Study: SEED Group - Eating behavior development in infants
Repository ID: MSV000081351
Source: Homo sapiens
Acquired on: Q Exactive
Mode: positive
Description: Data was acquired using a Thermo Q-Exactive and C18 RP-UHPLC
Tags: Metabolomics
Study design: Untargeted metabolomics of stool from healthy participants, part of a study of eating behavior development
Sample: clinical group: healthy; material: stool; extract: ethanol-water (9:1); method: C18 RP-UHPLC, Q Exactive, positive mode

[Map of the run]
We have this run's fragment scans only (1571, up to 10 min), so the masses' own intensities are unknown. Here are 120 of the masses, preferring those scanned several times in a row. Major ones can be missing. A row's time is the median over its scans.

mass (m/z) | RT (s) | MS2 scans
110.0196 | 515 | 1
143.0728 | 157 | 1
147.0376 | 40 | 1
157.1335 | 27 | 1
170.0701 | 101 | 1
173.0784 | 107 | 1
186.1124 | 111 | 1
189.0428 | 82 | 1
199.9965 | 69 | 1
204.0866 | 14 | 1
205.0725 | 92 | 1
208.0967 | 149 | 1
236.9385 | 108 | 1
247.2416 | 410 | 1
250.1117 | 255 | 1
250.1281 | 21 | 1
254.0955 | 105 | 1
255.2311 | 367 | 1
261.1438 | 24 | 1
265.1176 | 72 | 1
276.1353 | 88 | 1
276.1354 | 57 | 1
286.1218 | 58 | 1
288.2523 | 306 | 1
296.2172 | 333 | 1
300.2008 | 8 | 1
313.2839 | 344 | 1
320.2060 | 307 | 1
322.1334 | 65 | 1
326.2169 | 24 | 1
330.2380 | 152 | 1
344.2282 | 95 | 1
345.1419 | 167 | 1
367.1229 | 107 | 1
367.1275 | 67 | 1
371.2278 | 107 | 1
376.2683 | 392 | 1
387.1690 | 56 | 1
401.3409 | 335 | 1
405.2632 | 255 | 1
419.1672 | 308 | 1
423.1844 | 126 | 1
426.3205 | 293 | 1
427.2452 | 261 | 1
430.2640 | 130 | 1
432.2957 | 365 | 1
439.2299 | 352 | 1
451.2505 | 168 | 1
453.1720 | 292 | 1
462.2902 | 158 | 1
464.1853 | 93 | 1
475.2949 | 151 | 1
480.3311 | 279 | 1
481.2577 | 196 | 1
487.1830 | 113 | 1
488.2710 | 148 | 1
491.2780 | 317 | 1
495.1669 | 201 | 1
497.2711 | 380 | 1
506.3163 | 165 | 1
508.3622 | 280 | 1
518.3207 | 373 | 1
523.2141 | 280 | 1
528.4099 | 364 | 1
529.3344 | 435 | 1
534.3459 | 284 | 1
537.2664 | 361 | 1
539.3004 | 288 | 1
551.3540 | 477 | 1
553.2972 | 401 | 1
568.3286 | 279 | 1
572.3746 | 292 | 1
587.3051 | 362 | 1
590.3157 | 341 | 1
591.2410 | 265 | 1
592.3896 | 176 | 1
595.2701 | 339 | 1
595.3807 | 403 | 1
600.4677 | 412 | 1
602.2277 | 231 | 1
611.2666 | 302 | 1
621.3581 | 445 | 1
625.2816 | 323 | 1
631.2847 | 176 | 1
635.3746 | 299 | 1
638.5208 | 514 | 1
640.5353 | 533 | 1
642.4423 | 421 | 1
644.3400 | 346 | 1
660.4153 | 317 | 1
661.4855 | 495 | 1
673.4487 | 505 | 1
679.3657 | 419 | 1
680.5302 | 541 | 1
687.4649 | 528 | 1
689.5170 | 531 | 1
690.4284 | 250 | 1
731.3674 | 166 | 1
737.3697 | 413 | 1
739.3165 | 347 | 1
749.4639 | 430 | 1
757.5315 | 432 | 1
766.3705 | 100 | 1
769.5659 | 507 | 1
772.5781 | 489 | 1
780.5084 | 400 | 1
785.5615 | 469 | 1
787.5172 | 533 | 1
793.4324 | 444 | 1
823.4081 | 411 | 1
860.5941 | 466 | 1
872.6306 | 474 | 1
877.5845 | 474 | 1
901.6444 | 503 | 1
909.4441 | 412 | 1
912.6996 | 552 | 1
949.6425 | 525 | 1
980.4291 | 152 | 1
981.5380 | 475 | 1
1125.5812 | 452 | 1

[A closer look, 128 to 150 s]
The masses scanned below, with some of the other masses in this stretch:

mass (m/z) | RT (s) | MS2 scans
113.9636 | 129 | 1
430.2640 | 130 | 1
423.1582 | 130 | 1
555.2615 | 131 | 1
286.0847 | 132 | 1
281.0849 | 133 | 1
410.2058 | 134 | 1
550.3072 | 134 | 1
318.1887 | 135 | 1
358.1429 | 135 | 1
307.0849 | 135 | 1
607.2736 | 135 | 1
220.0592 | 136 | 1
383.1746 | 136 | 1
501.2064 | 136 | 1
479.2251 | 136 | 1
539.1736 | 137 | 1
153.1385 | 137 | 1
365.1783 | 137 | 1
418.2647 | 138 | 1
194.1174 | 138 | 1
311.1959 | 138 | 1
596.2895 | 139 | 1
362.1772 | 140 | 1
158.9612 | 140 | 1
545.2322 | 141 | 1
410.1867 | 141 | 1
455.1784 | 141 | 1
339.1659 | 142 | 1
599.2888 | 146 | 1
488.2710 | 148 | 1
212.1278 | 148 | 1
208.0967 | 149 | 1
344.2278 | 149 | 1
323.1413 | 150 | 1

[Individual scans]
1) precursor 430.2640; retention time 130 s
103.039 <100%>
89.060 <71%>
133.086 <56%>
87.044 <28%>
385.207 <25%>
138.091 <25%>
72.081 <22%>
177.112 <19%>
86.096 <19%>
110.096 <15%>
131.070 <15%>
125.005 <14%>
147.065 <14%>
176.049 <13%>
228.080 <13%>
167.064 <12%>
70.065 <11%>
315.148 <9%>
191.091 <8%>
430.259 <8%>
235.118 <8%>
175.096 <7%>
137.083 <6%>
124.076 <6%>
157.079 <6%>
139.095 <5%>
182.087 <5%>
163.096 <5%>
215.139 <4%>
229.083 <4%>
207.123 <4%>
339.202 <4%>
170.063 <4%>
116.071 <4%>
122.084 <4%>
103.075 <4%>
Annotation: The ion is C18H40NO10+. Estimated probability 0.97.
Peak formulas, by exact mass:
- 87.044 C4H7O2+
- 89.060 C4H9O2+
- 103.039 C4H7O3+
- 131.070 C6H11O3+
- 147.065 C6H11O4+
- 163.096 C7H15O4+
- 175.096 C8H15O4+
- 177.112 C8H17O4+
- 191.091 C8H15O5+
- 207.123 C9H19O5+
- 235.118 C10H19O6+
- 339.202 C15H31O8+ (loss of C3H9NO2)
- 385.207 C16H33O10+ (loss of C2H7N)

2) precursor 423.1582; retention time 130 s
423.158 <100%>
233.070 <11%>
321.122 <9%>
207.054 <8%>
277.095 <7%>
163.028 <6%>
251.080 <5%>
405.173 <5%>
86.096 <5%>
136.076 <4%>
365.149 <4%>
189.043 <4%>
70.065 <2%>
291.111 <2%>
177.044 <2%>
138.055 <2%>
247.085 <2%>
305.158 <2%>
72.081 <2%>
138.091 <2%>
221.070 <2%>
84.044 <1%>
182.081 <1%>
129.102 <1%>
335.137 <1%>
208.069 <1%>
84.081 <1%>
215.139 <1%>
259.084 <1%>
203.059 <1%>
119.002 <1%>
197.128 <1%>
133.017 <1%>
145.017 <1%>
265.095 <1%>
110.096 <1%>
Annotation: By mass alone: 138.091 C8H12NO+, 138.055 C7H8NO2+, 136.076 C8H10NO+, 129.102 C6H13N2O+, 110.096 C7H12N+, 86.096 C5H12N+, 84.081 C5H10N+, 84.044 C4H6NO+, 72.081 C4H10N+, 70.065 C4H8N+. Often a marker: 136.076 (tyrosine immonium), 86.096 (leucine or isoleucine immonium), 70.065 (proline immonium); isomers are possible.

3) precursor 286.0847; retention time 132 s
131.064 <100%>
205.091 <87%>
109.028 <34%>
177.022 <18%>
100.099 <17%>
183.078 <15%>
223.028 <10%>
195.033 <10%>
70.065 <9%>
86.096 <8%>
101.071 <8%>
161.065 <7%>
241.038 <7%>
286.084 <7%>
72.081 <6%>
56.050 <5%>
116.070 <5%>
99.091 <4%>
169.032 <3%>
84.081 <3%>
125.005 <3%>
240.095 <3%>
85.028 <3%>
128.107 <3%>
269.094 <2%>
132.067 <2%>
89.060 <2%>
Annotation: By mass alone: 109.028 C6H5O2+, 101.071 C4H9N2O+, 86.096 C5H12N+, 72.081 C4H10N+, 70.065 C4H8N+.

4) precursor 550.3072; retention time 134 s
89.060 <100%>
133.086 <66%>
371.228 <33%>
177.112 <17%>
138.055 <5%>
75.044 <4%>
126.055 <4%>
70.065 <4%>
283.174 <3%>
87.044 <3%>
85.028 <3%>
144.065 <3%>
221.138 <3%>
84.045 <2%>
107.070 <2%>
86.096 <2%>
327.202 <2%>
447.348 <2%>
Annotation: C22H48NO14+; most likely C22H44O14 as [M+NH4]+. No structure assigned. Estimated probability 0.98. Likely class: Organooxygen compounds.
Chance of each structure for C22H44O14 [M+NH4]+:
- OCCOCCOCCOCCOCCOCCOCCOCCOC1OC(CO)C(O)C(O)C1O (in silico) 20%
- something else 80%
Peak formulas, by exact mass:
- 75.044 C3H7O2+
- 89.060 C4H9O2+
- 177.112 C8H17O4+
- 371.228 C16H35O9+ (loss of C6H13NO5)

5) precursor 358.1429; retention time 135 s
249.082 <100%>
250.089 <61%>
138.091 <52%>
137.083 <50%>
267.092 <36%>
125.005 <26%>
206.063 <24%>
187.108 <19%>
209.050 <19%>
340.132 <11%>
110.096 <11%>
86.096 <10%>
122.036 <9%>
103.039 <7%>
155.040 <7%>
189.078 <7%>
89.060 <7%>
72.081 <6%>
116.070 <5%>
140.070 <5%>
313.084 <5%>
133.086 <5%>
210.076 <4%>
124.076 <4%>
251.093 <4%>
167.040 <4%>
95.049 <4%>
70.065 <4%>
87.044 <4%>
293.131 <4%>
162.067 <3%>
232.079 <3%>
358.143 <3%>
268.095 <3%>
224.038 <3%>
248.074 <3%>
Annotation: Probably not a sample metabolite as such: iron adduct ion, FeC16H30O5+. Estimated probability 0.60.

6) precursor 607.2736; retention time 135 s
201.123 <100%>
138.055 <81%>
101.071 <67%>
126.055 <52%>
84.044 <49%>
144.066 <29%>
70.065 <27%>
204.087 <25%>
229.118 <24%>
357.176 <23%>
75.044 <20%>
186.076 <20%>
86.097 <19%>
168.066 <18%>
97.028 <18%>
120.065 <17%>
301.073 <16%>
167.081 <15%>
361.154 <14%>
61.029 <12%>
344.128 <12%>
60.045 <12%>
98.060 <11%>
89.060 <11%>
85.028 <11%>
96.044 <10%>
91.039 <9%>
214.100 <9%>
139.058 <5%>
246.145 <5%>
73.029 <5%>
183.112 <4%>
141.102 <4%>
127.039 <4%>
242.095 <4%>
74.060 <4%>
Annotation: By mass alone: 144.066 C6H10NO3+, 138.055 C7H8NO2+, 126.055 C6H8NO2+, 120.065 C4H10NO3+, 101.071 C4H9N2O+, 98.060 C5H8NO+, 97.028 C5H5O2+, 96.044 C5H6NO+, 91.039 C3H7O3+, 89.060 C4H9O2+, 86.097 C5H12N+, 85.028 C4H5O2+, 84.044 C4H6NO+, 75.044 C3H7O2+, 70.065 C4H8N+, 61.029 C2H5O2+, 60.045 C2H6NO+. Often a marker: 86.097 (leucine or isoleucine immonium), 84.044 (glutamate or glutamine fragment), 70.065 (proline immonium); isomers are possible.

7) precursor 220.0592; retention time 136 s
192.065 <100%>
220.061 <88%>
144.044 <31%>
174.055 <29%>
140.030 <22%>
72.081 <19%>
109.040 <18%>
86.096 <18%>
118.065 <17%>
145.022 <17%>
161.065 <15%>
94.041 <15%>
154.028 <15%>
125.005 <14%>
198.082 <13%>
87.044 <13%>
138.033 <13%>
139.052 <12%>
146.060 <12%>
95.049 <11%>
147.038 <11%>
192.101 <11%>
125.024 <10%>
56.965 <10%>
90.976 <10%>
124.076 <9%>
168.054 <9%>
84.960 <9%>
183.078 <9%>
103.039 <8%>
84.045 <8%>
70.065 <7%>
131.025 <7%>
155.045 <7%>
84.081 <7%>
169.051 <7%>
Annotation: Tentative composition C11H10NO4+. A better scan would help confirm this. Estimated probability 0.84.
Chance of each structure for C11H9NO4 [M+H]+:
- 4-hydroxy-8-methoxyquinoline-2-carboxylic acid, COc1cccc2c(O)cc(C(=O)O)nc12 20%
- 7-methoxy-1-oxo-2H-isoquinoline-3-carboxylic acid, COc1ccc2cc(C(=O)O)[nH]c(=O)c2c1 4%
- something else 76%
Peak formulas, by exact mass:
- 84.045 C4H6NO+ (loss of C7H4O3)
- 94.041 C6H6O+•
- 95.049 C6H7O+ (loss of C5H3NO3)
- 118.065 C8H8N+ (loss of C3H2O4)
- 125.024 C6H5O3+ (loss of C5H5NO)
- 144.044 C9H6NO+ (loss of C2H4O3)
- 146.060 C9H8NO+ (loss of C2H2O3)
- 174.055 C10H8NO2+ (loss of CH2O2)
- 192.065 C10H10NO3+ (loss of CO)
- 220.061 precursor

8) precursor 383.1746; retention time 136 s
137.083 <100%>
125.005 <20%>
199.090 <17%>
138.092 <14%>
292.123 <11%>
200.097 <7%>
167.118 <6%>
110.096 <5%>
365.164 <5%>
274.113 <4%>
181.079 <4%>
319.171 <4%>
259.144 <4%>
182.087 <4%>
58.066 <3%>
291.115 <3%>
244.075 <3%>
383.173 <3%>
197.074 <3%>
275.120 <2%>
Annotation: C17H27N4O4S+; most likely C17H26N4O4S as [M+H]+. No structure assigned. Estimated probability 0.74.
Peak formulas, by exact mass:
- 110.096 C7H12N+
- 125.005 C6H5OS+
- 137.083 C8H11NO+•
- 138.092 C8H12NO+
- 167.118 C9H15N2O+
- 199.090 C9H15N2OS+ (loss of C8H12N2O3)
- 292.123 C15H20N2O2S+•
- 365.164 C17H25N4O3S+ (loss of H2O)
- 383.173 precursor

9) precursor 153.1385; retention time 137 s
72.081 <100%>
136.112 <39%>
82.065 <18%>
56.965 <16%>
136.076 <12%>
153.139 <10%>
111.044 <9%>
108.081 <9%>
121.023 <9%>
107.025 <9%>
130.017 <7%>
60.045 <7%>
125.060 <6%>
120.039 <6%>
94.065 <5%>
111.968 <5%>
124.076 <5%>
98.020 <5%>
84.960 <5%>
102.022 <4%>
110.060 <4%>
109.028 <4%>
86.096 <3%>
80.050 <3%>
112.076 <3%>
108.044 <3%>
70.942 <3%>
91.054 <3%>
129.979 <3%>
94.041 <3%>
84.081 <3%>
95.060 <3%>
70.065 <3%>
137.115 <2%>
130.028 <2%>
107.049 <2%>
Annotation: The ion is C9H17N2+. A better scan would help confirm this. Estimated probability 0.98.
Peak formulas, by exact mass:
- 72.081 C4H10N+ (loss of C5H7N)
- 82.065 C5H8N+ (loss of C4H9N)
- 94.065 C6H8N+ (loss of C3H9N)
- 108.081 C7H10N+ (loss of C2H7N)
- 136.112 C9H14N+ (loss of NH3)
- 153.139 precursor

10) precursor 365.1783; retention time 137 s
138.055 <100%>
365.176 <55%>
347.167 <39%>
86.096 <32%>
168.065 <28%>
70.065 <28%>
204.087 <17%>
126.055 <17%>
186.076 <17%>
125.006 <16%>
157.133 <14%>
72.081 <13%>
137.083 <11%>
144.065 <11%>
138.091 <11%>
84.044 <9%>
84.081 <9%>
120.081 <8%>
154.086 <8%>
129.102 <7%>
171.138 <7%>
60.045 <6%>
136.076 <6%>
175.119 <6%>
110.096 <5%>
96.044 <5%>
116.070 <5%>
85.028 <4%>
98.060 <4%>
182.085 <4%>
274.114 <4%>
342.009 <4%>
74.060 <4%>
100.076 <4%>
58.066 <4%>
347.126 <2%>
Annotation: Mass differences fit H2O to 347.167. By mass alone: 171.138 C10H19O2+, 168.065 C8H10NO3+, 157.133 C8H17N2O+, 154.086 C8H12NO2+, 144.065 C6H10NO3+, 138.091 C8H12NO+, 138.055 C7H8NO2+, 136.076 C8H10NO+, 129.102 C6H13N2O+, 126.055 C6H8NO2+, 120.081 C8H10N+, 86.096 C5H12N+, 84.081 C5H10N+, 84.044 C4H6NO+, 72.081 C4H10N+, 70.065 C4H8N+, 60.045 C2H6NO+. Often a marker: 86.096 (leucine or isoleucine immonium), 70.065 (proline immonium); isomers are possible.

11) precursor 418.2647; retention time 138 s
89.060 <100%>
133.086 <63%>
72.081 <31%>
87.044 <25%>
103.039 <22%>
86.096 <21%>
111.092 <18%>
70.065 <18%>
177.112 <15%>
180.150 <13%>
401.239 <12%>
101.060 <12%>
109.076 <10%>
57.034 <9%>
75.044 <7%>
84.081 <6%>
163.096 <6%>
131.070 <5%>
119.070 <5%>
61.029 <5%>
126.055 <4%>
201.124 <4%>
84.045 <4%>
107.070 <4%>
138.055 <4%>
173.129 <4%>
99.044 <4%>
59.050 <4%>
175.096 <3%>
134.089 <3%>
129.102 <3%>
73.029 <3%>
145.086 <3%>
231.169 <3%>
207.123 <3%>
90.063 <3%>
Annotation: The ion is C17H40NO10+. Estimated probability 0.99.
Peak formulas, by exact mass:
- 57.034 C3H5O+
- 61.029 C2H5O2+
- 75.044 C3H7O2+
- 87.044 C4H7O2+
- 89.060 C4H9O2+
- 101.060 C5H9O2+
- 103.039 C4H7O3+
- 107.070 C4H11O3+
- 119.070 C5H11O3+
- 131.070 C6H11O3+
- 163.096 C7H15O4+
- 177.112 C8H17O4+
- 401.239 C17H37O10+ (loss of NH3)

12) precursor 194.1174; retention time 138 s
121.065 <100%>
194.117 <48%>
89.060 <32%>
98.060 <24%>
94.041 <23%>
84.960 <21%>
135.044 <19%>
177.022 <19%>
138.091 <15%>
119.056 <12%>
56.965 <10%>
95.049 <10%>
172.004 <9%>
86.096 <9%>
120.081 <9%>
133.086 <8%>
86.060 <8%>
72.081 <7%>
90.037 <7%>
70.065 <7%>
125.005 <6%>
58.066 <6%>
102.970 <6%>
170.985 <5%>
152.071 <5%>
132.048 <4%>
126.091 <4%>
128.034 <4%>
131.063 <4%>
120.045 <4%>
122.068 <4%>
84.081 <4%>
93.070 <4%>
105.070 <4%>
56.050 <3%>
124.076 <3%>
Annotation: Level 3: C11H15NO2 | [M+H]+ | CCC(=O)NCCc1ccc(O)cc1 or isomer.
Peak formulas, by exact mass:
- 58.066 C3H8N+ (loss of C8H8O2)
- 70.065 C4H8N+ (loss of C7H8O2)
- 72.081 C4H10N+ (loss of C7H6O2)
- 84.081 C5H10N+ (loss of C6H6O2)
- 86.096 C5H12N+ (loss of C6H4O2)
- 93.070 C7H9+ (loss of C4H7NO2)
- 95.049 C6H7O+ (loss of C5H9NO)
- 98.060 C5H8NO+ (loss of C6H8O)
- 105.070 C8H9+ (loss of C3H7NO2)
- 120.081 C8H10N+ (loss of C3H6O2)
- 121.065 C8H9O+ (loss of C3H7NO)
- 135.044 C8H7O2+ (loss of C3H9N)
- 138.091 C8H12NO+ (loss of C3H4O)
- 152.071 C8H10NO2+ (loss of C3H6)
- 194.117 precursor

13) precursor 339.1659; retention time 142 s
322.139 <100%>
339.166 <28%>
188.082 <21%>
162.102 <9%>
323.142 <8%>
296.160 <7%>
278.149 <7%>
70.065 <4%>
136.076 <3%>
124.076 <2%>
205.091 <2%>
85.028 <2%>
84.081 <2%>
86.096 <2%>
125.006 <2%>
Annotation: Formula C15H22N4O5 ([M+H]+), rings plus double bonds: 7. No structure assigned.
Peak formulas, by exact mass:
- 70.065 C4H8N+
- 162.102 C9H12N3+ (loss of C6H11NO5)
- 188.082 C10H10N3O+ (loss of C5H13NO4)
- 278.149 C14H20N3O3+ (loss of CH3NO2)
- 296.160 C14H22N3O4+ (loss of HNCO)
- 322.139 C15H20N3O5+ (loss of NH3)
- 339.166 precursor

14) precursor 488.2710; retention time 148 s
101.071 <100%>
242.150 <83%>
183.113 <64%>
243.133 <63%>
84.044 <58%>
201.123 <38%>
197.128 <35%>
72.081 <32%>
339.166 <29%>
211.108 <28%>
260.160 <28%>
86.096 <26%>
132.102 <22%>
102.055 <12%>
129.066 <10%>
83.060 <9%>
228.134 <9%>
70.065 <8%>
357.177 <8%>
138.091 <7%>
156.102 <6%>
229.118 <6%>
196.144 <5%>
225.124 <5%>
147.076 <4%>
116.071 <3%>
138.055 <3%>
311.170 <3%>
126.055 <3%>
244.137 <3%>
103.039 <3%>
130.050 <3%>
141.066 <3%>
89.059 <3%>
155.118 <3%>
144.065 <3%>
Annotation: C21H38N5O8+; most likely C21H37N5O8 as [M+H]+. No structure assigned. Estimated probability 1.00.
Peak formulas, by exact mass:
- 70.065 C4H8N+
- 72.081 C4H10N+
- 83.060 C4H7N2+
- 84.044 C4H6NO+
- 86.096 C5H12N+
- 101.071 C4H9N2O+
- 102.055 C4H8NO2+
- 129.066 C5H9N2O2+
- 132.102 C6H14NO2+
- 138.091 C8H12NO+
- 156.102 C8H14NO2+
- 183.113 C9H15N2O2+
- 196.144 C10H18N3O+
- 197.128 C10H17N2O2+
- 201.123 C9H17N2O3+
- 211.108 C10H15N2O3+
- 225.124 C11H17N2O3+
- 228.134 C10H18N3O3+
- 229.118 C10H17N2O4+
- 242.150 C11H20N3O3+
- 243.133 C11H19N2O4+
- 260.160 C11H22N3O4+
- 339.166 C15H23N4O5+ (loss of C6H15NO3)
- 357.177 C15H25N4O6+ (loss of C6H13NO2)

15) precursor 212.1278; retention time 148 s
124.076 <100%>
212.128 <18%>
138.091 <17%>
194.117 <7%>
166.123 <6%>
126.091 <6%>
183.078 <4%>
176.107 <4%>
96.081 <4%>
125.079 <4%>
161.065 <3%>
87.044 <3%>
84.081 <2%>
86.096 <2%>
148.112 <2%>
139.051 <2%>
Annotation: The ion is C11H18NO3+. Estimated probability 1.00.
Peak formulas, by exact mass:
- 124.076 C7H10NO+ (loss of C4H8O2)
- 126.091 C7H12NO+ (loss of C4H6O2)
- 138.091 C8H12NO+ (loss of C3H6O2)
- 166.123 C10H16NO+ (loss of CH2O2)
- 176.107 C11H14NO+ (loss of 2 H2O)
- 194.117 C11H16NO2+ (loss of H2O)
- 212.128 precursor

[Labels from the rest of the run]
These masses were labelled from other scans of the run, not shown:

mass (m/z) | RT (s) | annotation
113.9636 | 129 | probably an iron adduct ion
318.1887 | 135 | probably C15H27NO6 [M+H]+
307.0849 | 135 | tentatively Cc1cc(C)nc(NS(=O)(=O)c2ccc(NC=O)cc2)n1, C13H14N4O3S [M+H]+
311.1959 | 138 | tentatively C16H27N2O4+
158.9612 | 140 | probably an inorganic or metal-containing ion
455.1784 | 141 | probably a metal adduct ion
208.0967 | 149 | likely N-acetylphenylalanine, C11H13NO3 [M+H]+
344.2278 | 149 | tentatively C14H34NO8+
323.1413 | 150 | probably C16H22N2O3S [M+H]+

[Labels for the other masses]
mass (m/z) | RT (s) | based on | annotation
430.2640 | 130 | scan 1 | C18H40NO10+
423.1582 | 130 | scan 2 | unlabelled
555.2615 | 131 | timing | probably [M+Na]+ of the molecule that gives 550.3072 (C22H44O14)
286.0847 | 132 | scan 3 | unlabelled
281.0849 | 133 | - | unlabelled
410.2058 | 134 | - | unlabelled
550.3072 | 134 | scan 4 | probably C22H44O14 [M+NH4]+
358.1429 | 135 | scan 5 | probably an iron adduct ion
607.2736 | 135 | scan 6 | unlabelled
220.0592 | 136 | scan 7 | tentatively C11H10NO4+
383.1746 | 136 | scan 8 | probably C17H26N4O4S [M+H]+
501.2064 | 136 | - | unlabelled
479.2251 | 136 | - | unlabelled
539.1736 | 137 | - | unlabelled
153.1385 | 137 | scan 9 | probably C9H17N2+
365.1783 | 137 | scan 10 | unlabelled
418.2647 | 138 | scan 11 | C17H40NO10+
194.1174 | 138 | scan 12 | tentatively CCC(=O)NCCc1ccc(O)cc1 or an isomer, C11H15NO2 [M+H]+
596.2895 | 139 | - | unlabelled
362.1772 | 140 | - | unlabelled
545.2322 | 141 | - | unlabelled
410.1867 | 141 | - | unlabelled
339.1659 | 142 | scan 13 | probably C15H22N4O5 [M+H]+
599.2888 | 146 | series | likely an ethoxylated polymer, one of a series 44.026 Da apart in neutral mass
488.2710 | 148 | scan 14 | probably C21H37N5O8 [M+H]+
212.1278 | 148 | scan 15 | C11H18NO3+

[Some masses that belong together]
- At 134 s, 2 masses probably come from one molecule, C22H44O14: 550.3072 [M+NH4]+ and 555.2615 [M+Na]+.